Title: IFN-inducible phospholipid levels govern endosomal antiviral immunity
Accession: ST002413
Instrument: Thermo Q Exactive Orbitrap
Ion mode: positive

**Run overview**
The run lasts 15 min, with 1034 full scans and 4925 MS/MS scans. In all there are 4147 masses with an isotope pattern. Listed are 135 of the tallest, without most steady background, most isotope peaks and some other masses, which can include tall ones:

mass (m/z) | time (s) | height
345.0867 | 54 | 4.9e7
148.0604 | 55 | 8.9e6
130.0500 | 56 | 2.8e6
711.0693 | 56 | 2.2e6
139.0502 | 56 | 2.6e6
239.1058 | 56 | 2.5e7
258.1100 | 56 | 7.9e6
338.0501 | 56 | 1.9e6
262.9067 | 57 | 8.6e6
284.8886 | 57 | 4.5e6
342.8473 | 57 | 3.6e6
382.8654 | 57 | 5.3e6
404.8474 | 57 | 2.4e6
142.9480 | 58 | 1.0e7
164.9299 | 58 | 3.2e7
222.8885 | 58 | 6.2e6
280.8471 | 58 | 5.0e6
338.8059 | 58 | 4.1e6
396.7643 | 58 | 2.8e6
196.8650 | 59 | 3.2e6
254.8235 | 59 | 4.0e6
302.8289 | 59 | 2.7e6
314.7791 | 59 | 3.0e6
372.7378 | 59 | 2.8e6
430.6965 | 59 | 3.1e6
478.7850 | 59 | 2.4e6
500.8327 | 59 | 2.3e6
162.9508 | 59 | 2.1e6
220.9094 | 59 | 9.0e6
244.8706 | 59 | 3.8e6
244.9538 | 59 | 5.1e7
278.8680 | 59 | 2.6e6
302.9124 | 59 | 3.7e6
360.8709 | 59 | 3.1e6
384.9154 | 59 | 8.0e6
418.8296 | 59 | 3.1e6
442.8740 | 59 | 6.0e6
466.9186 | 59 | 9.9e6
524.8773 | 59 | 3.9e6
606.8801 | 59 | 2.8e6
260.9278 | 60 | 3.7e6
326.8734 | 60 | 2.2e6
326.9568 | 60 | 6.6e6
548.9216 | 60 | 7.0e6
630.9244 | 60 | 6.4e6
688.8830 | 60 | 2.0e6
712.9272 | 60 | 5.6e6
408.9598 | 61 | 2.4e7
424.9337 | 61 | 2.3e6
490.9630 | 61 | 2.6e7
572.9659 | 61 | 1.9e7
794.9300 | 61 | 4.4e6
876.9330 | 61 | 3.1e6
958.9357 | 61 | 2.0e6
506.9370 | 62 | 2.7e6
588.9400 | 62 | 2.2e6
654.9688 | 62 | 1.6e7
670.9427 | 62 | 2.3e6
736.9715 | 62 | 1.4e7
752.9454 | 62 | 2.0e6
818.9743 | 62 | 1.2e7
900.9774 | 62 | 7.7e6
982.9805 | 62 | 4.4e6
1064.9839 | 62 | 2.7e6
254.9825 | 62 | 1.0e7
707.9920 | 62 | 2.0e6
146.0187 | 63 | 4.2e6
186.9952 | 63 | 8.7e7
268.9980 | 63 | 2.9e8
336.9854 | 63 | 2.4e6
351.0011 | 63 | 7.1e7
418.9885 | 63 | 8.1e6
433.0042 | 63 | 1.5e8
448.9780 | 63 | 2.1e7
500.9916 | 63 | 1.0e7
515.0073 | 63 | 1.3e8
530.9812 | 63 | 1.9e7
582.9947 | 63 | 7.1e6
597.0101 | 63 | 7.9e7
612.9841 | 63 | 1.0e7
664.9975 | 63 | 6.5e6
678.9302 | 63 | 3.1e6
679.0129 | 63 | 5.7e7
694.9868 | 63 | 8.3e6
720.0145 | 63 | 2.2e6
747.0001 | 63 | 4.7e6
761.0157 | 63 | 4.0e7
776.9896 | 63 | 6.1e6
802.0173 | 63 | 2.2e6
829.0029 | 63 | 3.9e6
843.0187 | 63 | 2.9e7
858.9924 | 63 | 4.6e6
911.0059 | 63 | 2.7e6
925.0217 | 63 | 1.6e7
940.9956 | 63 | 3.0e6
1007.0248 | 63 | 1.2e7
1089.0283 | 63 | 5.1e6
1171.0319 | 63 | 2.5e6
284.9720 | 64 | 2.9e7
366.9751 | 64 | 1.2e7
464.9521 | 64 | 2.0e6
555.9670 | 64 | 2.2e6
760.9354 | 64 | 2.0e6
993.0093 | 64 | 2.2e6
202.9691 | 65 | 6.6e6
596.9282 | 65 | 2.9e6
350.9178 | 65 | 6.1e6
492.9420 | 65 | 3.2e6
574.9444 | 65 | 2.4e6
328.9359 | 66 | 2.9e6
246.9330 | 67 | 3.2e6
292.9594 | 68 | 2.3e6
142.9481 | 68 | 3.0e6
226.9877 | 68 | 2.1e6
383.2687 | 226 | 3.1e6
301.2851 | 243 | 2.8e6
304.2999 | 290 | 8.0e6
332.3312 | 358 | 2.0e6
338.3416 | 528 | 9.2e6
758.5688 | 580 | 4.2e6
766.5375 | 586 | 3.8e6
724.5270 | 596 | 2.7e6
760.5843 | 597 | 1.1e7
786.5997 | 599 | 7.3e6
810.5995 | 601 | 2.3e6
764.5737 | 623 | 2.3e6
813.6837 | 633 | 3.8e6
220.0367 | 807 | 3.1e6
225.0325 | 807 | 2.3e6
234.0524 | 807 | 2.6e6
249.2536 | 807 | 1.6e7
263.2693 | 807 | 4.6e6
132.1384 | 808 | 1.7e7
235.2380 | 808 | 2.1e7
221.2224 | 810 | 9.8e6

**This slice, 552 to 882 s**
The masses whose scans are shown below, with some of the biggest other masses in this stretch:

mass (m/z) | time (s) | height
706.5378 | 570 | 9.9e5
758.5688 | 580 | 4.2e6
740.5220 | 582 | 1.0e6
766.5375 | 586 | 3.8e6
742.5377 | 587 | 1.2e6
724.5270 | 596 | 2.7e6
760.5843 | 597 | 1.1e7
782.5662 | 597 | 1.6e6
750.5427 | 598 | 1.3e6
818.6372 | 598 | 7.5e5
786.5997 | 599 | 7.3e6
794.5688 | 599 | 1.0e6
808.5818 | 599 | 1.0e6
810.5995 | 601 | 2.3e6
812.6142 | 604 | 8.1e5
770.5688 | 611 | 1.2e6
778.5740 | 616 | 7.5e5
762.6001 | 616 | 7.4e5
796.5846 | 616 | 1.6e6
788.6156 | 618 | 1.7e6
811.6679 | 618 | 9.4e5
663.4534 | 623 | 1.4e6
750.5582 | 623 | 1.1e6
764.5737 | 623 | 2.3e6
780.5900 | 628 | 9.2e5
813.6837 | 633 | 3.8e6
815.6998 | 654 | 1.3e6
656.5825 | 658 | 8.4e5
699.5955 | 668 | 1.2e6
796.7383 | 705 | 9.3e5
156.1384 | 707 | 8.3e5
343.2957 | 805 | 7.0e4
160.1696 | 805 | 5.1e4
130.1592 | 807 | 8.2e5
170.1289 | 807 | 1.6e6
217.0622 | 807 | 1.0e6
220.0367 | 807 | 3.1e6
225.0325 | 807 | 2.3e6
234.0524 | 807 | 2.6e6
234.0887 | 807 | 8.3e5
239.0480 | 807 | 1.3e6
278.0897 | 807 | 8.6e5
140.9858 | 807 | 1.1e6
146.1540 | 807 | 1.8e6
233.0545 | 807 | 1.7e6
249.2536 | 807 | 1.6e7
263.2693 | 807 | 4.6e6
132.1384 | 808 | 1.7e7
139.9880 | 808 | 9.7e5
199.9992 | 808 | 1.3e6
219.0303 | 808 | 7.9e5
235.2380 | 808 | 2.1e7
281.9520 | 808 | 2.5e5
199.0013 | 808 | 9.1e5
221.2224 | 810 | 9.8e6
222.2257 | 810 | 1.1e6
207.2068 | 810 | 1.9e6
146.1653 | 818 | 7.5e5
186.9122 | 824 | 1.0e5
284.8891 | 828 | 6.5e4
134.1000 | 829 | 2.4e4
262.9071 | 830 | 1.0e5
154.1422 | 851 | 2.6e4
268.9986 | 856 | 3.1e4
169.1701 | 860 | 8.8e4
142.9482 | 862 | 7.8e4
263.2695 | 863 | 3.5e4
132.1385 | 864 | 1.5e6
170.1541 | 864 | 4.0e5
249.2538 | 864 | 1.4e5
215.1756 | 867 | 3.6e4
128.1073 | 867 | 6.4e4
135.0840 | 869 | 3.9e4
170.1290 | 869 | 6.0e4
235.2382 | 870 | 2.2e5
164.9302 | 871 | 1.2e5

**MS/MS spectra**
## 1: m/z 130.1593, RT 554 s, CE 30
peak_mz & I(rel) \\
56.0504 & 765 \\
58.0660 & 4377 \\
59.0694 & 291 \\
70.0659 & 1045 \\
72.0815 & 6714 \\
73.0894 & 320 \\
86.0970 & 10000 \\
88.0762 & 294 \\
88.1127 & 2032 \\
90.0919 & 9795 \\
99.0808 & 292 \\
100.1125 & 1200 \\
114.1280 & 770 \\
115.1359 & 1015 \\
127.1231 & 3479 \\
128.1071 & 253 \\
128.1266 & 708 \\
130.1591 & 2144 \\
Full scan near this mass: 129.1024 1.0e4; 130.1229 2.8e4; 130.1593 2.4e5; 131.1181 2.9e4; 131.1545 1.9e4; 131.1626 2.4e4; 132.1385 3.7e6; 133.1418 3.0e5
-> The ion is C8H20N+. Estimated probability 0.95. Class: Organonitrogen compounds.
Peak assignments: m/z 58.0660 C3H8N+ (C5H12 lost) | m/z 72.0815 C4H10N+ (C4H10 lost) | m/z 86.0970 C5H12N+ (C3H8 lost) | m/z 88.1127 C5H14N+ (C3H6 lost) | m/z 100.1125 C6H14N+ (C2H6 lost) | m/z 114.1280 C7H16N+ (CH4 lost) | m/z 130.1591 C8H20N+ (precursor)
Candidates for C8H20N [M]+, with the chance of each: diethyl-methyl-propylazanium, CCC[N+](C)(CC)CC 0.06 | Tetraethylammonium, CC[N+](CC)(CC)CC 0.04 | something else 0.90

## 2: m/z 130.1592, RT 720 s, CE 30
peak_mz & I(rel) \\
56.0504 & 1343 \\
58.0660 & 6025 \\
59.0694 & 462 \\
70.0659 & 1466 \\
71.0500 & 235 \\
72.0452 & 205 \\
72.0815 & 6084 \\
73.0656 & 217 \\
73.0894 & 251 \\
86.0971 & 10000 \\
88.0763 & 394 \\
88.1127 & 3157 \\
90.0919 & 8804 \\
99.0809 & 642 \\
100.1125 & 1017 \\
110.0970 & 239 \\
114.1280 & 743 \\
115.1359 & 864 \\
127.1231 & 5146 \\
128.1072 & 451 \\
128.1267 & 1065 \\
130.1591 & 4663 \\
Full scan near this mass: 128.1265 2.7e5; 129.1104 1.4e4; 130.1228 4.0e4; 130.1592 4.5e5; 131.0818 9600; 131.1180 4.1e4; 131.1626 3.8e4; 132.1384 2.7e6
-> The ion is C8H20N+. Estimated probability 0.95. Class: Organonitrogen compounds.
Peak assignments: m/z 58.0660 C3H8N+ (C5H12 lost) | m/z 72.0815 C4H10N+ (C4H10 lost) | m/z 86.0971 C5H12N+ (C3H8 lost) | m/z 88.1127 C5H14N+ (C3H6 lost) | m/z 100.1125 C6H14N+ (C2H6 lost) | m/z 114.1280 C7H16N+ (CH4 lost) | m/z 130.1591 C8H20N+ (precursor)
Candidates for C8H20N [M]+, with the chance of each: diethyl-methyl-propylazanium, CCC[N+](C)(CC)CC 0.06 | Tetraethylammonium, CC[N+](CC)(CC)CC 0.04 | something else 0.90

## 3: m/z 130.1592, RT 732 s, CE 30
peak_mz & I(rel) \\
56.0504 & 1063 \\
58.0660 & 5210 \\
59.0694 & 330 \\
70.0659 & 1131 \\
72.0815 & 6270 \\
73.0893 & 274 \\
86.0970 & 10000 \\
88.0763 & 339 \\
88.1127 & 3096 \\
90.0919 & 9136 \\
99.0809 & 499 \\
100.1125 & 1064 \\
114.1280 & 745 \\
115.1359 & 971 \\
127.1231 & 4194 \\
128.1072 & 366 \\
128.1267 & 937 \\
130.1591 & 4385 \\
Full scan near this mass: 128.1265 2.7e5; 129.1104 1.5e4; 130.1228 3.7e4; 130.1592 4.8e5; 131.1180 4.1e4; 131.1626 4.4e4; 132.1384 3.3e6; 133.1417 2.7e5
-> The ion is C8H20N+. Estimated probability 0.95. Class: Organonitrogen compounds.
Peak assignments: m/z 58.0660 C3H8N+ (C5H12 lost) | m/z 72.0815 C4H10N+ (C4H10 lost) | m/z 86.0970 C5H12N+ (C3H8 lost) | m/z 88.1127 C5H14N+ (C3H6 lost) | m/z 100.1125 C6H14N+ (C2H6 lost) | m/z 114.1280 C7H16N+ (CH4 lost) | m/z 130.1591 C8H20N+ (precursor)
Candidates for C8H20N [M]+, with the chance of each: diethyl-methyl-propylazanium, CCC[N+](C)(CC)CC 0.06 | Tetraethylammonium, CC[N+](CC)(CC)CC 0.04 | something else 0.90

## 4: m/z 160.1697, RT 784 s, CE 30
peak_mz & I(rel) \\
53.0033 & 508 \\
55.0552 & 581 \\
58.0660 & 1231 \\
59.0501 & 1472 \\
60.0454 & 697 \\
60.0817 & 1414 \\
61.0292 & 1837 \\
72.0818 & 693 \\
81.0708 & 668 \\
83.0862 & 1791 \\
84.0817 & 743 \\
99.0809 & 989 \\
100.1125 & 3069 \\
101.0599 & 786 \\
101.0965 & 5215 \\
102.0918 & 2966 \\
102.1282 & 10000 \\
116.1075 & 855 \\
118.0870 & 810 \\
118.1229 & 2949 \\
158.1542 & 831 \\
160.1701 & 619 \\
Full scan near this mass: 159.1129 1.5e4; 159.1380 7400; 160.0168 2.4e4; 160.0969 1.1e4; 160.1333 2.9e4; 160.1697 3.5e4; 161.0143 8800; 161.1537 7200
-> Likely formula C9H21NO ([M+H]+, ion C9H22NO+). Estimated probability 0.82. The spectrum may be mixed.
Peak assignments: m/z 55.0552 C4H7+ | m/z 58.0660 C3H8N+ (C6H14O lost) | m/z 59.0501 C3H7O+ (C6H15N lost) | m/z 60.0454 C2H6NO+ (C7H16 lost) | m/z 60.0817 C3H10N+ (C6H12O lost) | m/z 72.0818 C4H10N+ (C5H12O lost) | m/z 81.0708 C6H9+ | m/z 83.0862 C6H11+ | m/z 84.0817 C5H10N+ | m/z 100.1125 C6H14N+ (C3H8O lost) | m/z 101.0965 C6H13O+ (C3H9N lost) | m/z 102.0918 C5H12NO+ (C4H10 lost) | m/z 102.1282 C6H16N+ (C3H6O lost) | m/z 116.1075 C6H14NO+ (C3H8 lost) | m/z 118.1229 C6H16NO+ (C3H6 lost) | m/z 160.1701 C9H22NO+ (precursor)

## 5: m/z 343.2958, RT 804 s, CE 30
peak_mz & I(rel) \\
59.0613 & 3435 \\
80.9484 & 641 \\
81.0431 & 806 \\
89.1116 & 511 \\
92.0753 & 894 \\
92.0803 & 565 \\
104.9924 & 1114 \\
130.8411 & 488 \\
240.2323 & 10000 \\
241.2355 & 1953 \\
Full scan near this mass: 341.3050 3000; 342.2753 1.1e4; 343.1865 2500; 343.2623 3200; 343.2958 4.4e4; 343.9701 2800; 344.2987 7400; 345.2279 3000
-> The ion is C19H39N2O3+. Estimated probability 0.93.
Peak assignments: m/z 59.0613 C2H7N2+ | m/z 240.2323 C15H30NO+ (C4H9NO2 lost)

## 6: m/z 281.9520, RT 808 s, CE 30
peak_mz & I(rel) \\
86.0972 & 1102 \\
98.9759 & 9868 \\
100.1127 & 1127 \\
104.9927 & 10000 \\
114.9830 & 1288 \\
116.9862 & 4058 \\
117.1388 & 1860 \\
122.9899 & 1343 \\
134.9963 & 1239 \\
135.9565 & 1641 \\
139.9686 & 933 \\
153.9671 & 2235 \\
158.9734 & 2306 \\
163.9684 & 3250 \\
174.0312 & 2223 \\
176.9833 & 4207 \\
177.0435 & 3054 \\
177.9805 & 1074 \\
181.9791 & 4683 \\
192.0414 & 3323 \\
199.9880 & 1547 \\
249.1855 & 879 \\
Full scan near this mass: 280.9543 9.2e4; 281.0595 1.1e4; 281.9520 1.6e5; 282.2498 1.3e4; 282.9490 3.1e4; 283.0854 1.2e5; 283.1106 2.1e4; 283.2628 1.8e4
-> Unassigned.

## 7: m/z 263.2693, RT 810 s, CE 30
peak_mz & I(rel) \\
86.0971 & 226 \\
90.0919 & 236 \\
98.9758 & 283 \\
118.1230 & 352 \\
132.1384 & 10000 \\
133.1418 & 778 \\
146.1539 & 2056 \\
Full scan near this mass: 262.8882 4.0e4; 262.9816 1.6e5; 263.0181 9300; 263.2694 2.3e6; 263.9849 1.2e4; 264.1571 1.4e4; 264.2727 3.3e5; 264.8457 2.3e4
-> Likely formula C7H17NO ([2M+H]+, ion C14H35N2O2+). Estimated probability 0.74. Class: Organonitrogen compounds. This ion alone may not settle the call.
Peak assignments: m/z 132.1384 C7H18NO+ (C7H17NO lost) | m/z 146.1539 C8H20NO+ (C6H15NO lost)

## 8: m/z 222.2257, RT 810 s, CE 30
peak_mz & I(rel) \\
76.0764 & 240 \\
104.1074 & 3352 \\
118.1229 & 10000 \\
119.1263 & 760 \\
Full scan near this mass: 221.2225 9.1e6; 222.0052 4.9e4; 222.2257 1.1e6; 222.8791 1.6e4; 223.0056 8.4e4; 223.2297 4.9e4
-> No confident match or formula.

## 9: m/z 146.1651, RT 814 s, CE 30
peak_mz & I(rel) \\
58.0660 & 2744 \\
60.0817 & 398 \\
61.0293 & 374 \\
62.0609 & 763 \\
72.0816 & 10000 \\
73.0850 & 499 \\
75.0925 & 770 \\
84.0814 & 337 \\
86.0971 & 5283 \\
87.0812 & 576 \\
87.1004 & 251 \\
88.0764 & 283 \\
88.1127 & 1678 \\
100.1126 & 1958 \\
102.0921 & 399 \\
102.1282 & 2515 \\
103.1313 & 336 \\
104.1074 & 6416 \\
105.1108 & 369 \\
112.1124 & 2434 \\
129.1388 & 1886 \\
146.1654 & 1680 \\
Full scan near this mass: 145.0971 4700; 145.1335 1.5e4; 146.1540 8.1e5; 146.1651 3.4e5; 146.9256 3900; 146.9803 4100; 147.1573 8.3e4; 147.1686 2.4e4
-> Likely formula C7H19N3 ([M+H]+, ion C7H20N3+). Estimated probability 0.97.
Peak assignments: m/z 58.0660 C3H8N+ (C4H12N2 lost) | m/z 72.0816 C4H10N+ (C3H10N2 lost) | m/z 75.0925 C3H11N2+ (C4H9N lost) | m/z 86.0971 C5H12N+ (C2H8N2 lost) | m/z 88.1127 C5H14N+ (C2H6N2 lost) | m/z 100.1126 C6H14N+ (CH6N2 lost) | m/z 102.1282 C6H16N+ (CH4N2 lost) | m/z 129.1388 C7H17N2+ (NH3 lost) | m/z 146.1654 C7H20N3+ (precursor)
Candidates for C7H19N3 [M+H]+, with the chance of each: spermidine, NCCCCNCCCN 0.49 | something else 0.51

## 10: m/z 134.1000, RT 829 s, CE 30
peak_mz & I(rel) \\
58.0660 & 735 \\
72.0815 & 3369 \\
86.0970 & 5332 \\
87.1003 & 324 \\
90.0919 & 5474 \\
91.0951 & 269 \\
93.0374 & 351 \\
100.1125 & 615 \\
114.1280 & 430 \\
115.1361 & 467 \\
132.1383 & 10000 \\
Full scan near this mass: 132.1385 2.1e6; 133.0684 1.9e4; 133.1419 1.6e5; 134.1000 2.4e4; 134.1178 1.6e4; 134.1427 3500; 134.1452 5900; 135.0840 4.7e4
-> Losses from the precursor: CH4S to 86.0970. By mass alone: 100.1125 C6H14N+, 86.0970 C5H12N+, 72.0815 C4H10N+. The spectrum may be mixed.

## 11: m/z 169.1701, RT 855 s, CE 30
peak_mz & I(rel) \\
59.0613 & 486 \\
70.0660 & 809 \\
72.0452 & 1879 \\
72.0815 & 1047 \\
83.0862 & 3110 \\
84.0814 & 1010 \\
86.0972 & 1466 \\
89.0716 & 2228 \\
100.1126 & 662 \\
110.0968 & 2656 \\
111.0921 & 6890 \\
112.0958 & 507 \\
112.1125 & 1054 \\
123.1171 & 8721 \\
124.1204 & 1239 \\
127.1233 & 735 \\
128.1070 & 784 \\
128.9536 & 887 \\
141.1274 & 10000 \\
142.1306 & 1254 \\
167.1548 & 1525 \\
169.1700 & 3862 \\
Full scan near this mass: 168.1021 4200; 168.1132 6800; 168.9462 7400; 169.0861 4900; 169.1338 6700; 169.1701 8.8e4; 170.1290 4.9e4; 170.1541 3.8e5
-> Ion formula probably C10H21N2+. Estimated probability 0.56.
Peak assignments: m/z 59.0613 C2H7N2+ (C8H14 lost) | m/z 70.0660 C4H8N+ (C6H13N lost) | m/z 72.0815 C4H10N+ (C6H11N lost) | m/z 83.0862 C6H11+ (C4H10N2 lost) | m/z 84.0814 C5H10N+ (C5H11N lost) | m/z 86.0972 C5H12N+ (C5H9N lost) | m/z 100.1126 C6H14N+ (C4H7N lost) | m/z 110.0968 C7H12N+ (C3H9N lost) | m/z 111.0921 C6H11N2+ (C4H10 lost) | m/z 112.1125 C7H14N+ (C3H7N lost) | m/z 123.1171 C9H15+ (CH6N2 lost) | m/z 127.1233 C7H15N2+ (C3H6 lost) | m/z 169.1700 C10H21N2+ (precursor)

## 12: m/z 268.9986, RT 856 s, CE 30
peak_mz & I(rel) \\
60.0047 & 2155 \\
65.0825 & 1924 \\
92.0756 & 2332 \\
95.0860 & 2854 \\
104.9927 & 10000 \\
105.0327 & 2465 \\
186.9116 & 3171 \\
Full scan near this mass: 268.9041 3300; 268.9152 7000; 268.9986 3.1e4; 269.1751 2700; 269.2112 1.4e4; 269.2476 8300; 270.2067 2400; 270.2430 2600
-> Probably not a sample metabolite as such: salt cluster ion, C6H9O6Na4+. This scan alone may not settle the call. Estimated probability 0.95. The spectrum may be mixed.

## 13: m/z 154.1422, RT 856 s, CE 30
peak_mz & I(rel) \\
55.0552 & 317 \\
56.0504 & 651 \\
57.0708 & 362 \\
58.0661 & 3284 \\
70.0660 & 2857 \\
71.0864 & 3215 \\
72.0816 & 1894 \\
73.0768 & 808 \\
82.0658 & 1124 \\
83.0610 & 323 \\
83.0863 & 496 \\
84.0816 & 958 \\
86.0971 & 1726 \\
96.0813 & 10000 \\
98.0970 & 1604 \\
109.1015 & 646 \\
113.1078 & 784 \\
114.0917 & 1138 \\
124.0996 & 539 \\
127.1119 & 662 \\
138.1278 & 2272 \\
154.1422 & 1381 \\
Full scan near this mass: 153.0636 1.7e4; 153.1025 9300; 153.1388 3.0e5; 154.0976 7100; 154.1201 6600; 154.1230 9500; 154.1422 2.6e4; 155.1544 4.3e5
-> Ion formula probably C9H17N2+. The selected precursor is its M+1 isotope peak. Estimated probability 0.85. The spectrum may be mixed.

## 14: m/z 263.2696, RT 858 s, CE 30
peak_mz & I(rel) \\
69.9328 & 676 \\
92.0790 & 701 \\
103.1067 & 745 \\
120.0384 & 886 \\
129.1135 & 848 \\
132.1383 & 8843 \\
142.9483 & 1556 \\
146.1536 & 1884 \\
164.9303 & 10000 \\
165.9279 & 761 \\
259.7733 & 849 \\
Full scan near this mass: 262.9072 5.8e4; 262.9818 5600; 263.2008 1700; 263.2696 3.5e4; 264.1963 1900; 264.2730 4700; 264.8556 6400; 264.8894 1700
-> Ion formula probably C14H35N2O2+. This ion alone may not settle the call. Much of the strong signal is not assigned to this ion. The spectrum may be mixed.

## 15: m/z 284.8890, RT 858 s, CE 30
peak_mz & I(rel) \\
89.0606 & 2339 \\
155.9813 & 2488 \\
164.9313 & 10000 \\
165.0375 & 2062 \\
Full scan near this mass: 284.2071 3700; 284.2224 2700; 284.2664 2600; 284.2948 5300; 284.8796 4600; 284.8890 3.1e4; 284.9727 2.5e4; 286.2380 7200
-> Reads as inorganic or metal-containing ion. Estimated probability 0.65. The spectrum may be mixed.

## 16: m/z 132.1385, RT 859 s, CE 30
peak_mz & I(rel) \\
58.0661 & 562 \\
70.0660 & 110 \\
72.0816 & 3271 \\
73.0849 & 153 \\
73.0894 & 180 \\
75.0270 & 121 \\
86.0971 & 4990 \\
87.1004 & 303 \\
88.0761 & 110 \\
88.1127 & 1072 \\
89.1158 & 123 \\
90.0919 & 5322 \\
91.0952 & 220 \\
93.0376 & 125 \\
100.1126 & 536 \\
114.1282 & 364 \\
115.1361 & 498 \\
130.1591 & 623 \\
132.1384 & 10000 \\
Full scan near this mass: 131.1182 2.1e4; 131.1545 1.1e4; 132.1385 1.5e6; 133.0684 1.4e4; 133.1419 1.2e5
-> Likely formula C7H17NO ([M+H]+, ion C7H18NO+). Estimated probability 0.78.
Peak assignments: m/z 58.0661 C3H8N+ (C4H10O lost) | m/z 72.0816 C4H10N+ (C3H8O lost) | m/z 86.0971 C5H12N+ (C2H6O lost) | m/z 88.1127 C5H14N+ (C2H4O lost) | m/z 90.0919 C4H12NO+ (C3H6 lost) | m/z 100.1126 C6H14N+ (CH4O lost) | m/z 114.1282 C7H16N+ (H2O lost) | m/z 132.1384 C7H18NO+ (precursor)
Candidates for C7H17NO [M+H]+, with the chance of each: N-methyl-N-propylpropan-1-amine oxide, CCC[N+](C)([O-])CCC (in silico) 0.13 | something else 0.87

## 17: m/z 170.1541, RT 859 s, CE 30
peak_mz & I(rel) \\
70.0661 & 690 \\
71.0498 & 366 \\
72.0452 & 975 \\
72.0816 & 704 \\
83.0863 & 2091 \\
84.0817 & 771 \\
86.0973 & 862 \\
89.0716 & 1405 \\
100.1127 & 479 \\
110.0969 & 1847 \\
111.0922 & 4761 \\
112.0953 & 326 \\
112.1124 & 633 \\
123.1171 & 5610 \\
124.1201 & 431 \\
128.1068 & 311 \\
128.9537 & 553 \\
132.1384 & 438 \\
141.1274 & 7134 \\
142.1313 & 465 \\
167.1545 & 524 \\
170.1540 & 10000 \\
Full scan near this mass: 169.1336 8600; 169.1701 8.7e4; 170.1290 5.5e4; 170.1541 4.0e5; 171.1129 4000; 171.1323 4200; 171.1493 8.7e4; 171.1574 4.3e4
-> Likely formula C10H19NO ([M+H]+, ion C10H20NO+). Estimated probability 0.81.
Peak assignments: m/z 70.0661 C4H8N+ (C6H12O lost) | m/z 71.0498 C4H7O+ (C6H13N lost) | m/z 72.0452 C3H6NO+ (C7H14 lost) | m/z 72.0816 C4H10N+ (C6H10O lost) | m/z 83.0863 C6H11+ (C4H9NO lost) | m/z 84.0817 C5H10N+ (C5H10O lost) | m/z 86.0973 C5H12N+ (C5H8O lost) | m/z 100.1127 C6H14N+ (C4H6O lost) | m/z 110.0969 C7H12N+ (C3H8O lost) | m/z 112.1124 C7H14N+ (C3H6O lost) | m/z 123.1171 C9H15+ (CH5NO lost) | m/z 128.1068 C7H14NO+ (C3H6 lost) | m/z 132.1384 C7H18NO+ (C3H2 lost) | m/z 141.1274 C9H17O+ (CH3N lost) | m/z 170.1540 C10H20NO+ (precursor)

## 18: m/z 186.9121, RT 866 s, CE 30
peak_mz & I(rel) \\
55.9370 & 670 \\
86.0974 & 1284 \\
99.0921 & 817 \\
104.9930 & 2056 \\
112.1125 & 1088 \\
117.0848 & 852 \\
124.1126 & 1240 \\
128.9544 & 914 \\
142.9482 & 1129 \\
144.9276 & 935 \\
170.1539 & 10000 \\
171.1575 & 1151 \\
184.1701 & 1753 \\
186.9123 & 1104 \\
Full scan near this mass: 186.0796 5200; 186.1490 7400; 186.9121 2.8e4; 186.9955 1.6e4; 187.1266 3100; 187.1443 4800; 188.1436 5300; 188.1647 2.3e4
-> Unassigned. The spectrum may be mixed.

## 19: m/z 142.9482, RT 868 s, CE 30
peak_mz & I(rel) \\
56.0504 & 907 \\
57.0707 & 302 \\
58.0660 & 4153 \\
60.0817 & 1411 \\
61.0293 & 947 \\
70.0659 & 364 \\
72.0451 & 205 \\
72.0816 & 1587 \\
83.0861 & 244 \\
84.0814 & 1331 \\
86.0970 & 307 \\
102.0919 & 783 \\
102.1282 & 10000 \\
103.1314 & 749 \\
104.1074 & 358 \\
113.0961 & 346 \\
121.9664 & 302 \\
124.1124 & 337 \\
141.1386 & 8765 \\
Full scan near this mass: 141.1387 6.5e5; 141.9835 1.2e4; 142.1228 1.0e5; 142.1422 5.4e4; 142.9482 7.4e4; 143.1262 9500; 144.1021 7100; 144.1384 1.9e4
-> No annotation.

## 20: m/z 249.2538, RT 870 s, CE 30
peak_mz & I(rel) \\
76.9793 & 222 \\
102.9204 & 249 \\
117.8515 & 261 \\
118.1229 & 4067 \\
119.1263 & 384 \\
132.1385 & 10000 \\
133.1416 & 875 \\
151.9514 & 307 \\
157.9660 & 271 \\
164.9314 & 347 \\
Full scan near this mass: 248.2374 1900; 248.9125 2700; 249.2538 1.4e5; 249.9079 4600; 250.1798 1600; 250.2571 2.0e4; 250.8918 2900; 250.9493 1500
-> By mass alone: 132.1385 C7H18NO+, 118.1229 C6H16NO+.

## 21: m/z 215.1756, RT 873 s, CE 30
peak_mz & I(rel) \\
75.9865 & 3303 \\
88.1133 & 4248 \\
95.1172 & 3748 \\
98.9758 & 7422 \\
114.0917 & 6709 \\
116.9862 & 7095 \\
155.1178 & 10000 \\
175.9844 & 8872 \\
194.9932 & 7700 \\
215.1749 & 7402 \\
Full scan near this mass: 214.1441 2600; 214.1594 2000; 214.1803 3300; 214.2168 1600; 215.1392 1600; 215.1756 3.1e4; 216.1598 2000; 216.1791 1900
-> The ion is C11H23N2O2+. This scan alone may not settle the call. Much of the strong signal is not assigned to this ion.

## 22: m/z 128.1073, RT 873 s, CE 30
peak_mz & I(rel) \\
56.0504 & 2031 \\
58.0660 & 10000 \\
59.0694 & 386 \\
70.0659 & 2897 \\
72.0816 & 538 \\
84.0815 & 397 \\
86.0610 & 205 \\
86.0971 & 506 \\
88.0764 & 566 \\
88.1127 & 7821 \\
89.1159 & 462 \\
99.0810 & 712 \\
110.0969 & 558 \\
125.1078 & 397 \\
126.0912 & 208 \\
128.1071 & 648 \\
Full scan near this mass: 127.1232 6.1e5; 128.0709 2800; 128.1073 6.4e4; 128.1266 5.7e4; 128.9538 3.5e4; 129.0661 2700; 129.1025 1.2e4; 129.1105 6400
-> Likely formula C7H13NO ([M+H]+, ion C7H14NO+). Estimated probability 0.86. The spectrum may be mixed.
Peak assignments: m/z 56.0504 C3H6N+ (C4H8O lost) | m/z 58.0660 C3H8N+ (C4H6O lost) | m/z 70.0659 C4H8N+ (C3H6O lost) | m/z 72.0816 C4H10N+ (C3H4O lost) | m/z 86.0971 C5H12N+ (C2H2O lost) | m/z 88.0764 C4H10NO+ (C3H4 lost) | m/z 99.0810 C6H11O+ (CH3N lost) | m/z 110.0969 C7H12N+ (H2O lost) | m/z 128.1071 C7H14NO+ (precursor)

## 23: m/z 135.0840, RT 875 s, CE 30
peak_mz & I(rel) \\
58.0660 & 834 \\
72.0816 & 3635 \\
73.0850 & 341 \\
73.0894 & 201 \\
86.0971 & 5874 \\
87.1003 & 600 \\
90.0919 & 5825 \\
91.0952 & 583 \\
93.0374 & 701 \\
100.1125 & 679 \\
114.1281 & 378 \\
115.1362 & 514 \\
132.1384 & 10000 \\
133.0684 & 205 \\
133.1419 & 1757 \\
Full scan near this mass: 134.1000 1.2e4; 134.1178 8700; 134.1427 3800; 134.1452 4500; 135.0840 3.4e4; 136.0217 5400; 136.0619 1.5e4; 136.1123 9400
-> Unknown.

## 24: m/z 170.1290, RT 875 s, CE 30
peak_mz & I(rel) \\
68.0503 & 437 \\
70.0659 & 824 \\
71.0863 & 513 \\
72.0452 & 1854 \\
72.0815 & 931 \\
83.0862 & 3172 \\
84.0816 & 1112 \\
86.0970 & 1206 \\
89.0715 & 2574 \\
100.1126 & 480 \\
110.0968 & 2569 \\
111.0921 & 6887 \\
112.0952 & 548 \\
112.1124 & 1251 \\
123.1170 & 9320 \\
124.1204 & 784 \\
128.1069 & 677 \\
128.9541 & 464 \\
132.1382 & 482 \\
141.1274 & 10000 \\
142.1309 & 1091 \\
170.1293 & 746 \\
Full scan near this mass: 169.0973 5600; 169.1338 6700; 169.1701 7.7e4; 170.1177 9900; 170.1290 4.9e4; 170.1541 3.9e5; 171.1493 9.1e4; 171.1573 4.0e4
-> Ion formula probably C8H16N3O+. Estimated probability 0.59. The spectrum may be mixed.
Peak assignments: m/z 68.0503 C4H6N+ (C4H10N2O lost) | m/z 70.0659 C4H8N+ (C4H8N2O lost) | m/z 71.0863 C5H11+ (C3H5N3O lost) | m/z 72.0452 C3H6NO+ (C5H10N2 lost) | m/z 72.0815 C4H10N+ (C4H6N2O lost) | m/z 83.0862 C6H11+ (C2H5N3O lost) | m/z 84.0816 C5H10N+ (C3H6N2O lost) | m/z 86.0970 C5H12N+ (C3H4N2O lost) | m/z 89.0715 C3H9N2O+ (C5H7N lost) | m/z 100.1126 C6H14N+ (C2H2N2O lost) | m/z 110.0968 C7H12N+ (CH4N2O lost) | m/z 111.0921 C6H11N2+ (C2H5NO lost) | m/z 112.1124 C7H14N+ (CH2N2O lost) | m/z 128.1069 C7H14NO+ (CH2N2 lost) | m/z 170.1293 C8H16N3O+ (precursor)

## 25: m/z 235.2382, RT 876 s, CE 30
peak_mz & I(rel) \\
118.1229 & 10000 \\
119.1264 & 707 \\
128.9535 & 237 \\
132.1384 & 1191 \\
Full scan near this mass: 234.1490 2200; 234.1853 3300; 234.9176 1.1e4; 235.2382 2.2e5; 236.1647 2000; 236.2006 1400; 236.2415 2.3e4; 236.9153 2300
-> The ion at 118.1229 would be the monomer if this is a proton-bound dimer. By mass alone: 132.1384 C7H18NO+, 118.1229 C6H16NO+.

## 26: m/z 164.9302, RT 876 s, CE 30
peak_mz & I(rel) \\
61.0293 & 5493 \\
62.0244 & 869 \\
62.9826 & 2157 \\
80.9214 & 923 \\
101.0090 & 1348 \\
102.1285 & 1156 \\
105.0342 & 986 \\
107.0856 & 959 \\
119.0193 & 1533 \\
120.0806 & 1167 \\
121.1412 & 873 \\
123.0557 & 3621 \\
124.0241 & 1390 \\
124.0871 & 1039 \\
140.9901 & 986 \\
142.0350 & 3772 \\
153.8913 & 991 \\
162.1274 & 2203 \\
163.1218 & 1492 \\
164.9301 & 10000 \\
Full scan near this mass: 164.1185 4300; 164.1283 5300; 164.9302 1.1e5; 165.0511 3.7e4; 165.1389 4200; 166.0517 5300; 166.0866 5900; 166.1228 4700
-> Not annotated.

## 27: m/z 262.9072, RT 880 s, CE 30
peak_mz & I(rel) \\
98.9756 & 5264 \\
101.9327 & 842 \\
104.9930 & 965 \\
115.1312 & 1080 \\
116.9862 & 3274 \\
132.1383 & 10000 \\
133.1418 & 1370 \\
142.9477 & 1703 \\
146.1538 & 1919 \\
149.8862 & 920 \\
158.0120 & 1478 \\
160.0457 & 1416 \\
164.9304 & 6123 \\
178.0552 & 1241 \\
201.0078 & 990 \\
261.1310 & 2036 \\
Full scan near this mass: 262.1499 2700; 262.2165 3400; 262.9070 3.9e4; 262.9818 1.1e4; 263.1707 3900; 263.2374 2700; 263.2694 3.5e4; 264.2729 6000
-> Reads as inorganic or metal-containing ion. This scan alone may not settle the call. Estimated probability 0.78. The spectrum may be mixed.

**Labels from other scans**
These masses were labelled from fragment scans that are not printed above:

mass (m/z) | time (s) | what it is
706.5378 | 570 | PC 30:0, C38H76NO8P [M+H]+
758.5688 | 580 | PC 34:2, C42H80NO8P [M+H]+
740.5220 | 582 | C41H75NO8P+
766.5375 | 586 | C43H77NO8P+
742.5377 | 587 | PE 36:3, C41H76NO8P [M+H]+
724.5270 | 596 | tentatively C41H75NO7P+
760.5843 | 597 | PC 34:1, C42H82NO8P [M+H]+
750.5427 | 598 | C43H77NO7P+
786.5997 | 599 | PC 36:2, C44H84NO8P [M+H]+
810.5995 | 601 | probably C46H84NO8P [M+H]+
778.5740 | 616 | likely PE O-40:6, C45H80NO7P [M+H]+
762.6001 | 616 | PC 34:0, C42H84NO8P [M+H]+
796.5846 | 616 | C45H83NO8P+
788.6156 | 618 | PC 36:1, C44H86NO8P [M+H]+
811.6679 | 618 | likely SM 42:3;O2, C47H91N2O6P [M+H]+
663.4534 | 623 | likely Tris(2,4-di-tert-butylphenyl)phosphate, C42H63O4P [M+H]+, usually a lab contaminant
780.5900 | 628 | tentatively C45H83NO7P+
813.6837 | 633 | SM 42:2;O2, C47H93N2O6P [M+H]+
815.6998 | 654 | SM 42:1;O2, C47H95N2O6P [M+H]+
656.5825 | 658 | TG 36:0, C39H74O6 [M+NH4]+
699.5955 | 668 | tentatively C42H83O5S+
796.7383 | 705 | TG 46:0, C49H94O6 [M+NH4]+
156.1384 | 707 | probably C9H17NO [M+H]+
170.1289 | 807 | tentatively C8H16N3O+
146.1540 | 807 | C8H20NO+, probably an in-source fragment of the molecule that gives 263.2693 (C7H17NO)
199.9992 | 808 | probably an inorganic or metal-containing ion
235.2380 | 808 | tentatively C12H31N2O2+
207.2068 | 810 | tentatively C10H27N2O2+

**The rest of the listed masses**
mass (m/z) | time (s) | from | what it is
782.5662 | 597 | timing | probably [M+Na]+ of the molecule that gives 760.5843 (PC 34:1)
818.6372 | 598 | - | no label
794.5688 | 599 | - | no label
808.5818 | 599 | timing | probably [M+Na]+ of the molecule that gives 786.5997 (PC 36:2)
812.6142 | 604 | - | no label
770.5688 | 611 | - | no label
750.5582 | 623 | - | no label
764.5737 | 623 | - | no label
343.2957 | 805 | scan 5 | C19H39N2O3+
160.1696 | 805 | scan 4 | probably C9H21NO [M+H]+ (the spectrum may be mixed)
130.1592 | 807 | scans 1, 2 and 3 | C8H20N+
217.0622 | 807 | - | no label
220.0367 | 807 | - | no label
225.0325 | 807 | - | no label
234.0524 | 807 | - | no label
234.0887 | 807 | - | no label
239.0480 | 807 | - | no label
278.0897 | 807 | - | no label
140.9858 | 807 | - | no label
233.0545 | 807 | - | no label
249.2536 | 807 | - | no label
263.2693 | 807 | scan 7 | probably C7H17NO [2M+H]+
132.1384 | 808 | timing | probably [M+H]+ of the molecule that gives 263.2693 (C7H17NO)
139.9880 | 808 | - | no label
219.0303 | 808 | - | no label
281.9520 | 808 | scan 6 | no label
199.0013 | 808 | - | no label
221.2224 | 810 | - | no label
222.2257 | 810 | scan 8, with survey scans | probably an isotope peak of 221.2224
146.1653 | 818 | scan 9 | probably C7H19N3 [M+H]+
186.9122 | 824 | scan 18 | no label
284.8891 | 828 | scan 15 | probably an inorganic or metal-containing ion
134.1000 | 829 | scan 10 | no label
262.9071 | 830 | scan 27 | probably an inorganic or metal-containing ion
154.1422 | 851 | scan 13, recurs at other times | perhaps an isotope peak of C9H17N2+ (perhaps background, or a peak's tail)
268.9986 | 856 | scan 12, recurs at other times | probably a salt cluster ion (perhaps background, or a peak's tail)
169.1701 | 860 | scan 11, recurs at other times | tentatively C10H21N2+ (perhaps background, or a peak's tail)
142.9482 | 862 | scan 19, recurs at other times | no label (perhaps background, or a peak's tail)
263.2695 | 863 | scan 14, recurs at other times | tentatively C14H35N2O2+ (the spectrum may be mixed) (perhaps background, or a peak's tail)
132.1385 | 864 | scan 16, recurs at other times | probably C7H17NO [M+H]+ (perhaps background, or a peak's tail)
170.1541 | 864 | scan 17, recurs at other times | probably C10H19NO [M+H]+ (perhaps background, or a peak's tail)
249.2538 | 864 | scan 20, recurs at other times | no label (perhaps background, or a peak's tail)
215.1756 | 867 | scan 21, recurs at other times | probably C11H23N2O2+ (the spectrum may be mixed) (perhaps background, or a peak's tail)
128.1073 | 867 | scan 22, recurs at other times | probably C7H13NO [M+H]+ (the spectrum may be mixed) (perhaps background, or a peak's tail)
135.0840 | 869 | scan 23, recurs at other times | no label (perhaps background, or a peak's tail)
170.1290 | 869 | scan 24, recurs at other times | tentatively C8H16N3O+ (the spectrum may be mixed) (perhaps background, or a peak's tail)
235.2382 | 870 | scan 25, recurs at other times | no label (perhaps background, or a peak's tail)
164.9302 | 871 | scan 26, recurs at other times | no label (perhaps background, or a peak's tail)

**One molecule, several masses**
- At 597 s, 2 masses probably come from one molecule, PC 34:1 (C42H82NO8P): 760.5843 [M+H]+ and 782.5662 [M+Na]+.
- At 599 s, 2 masses probably come from one molecule, PC 36:2 (C44H84NO8P): 786.5997 [M+H]+ and 808.5818 [M+Na]+.
- At 807 s, 3 masses probably come from one molecule, C7H17NO: 263.2693 [2M+H]+, 132.1384 [M+H]+ and 146.1540 fragment.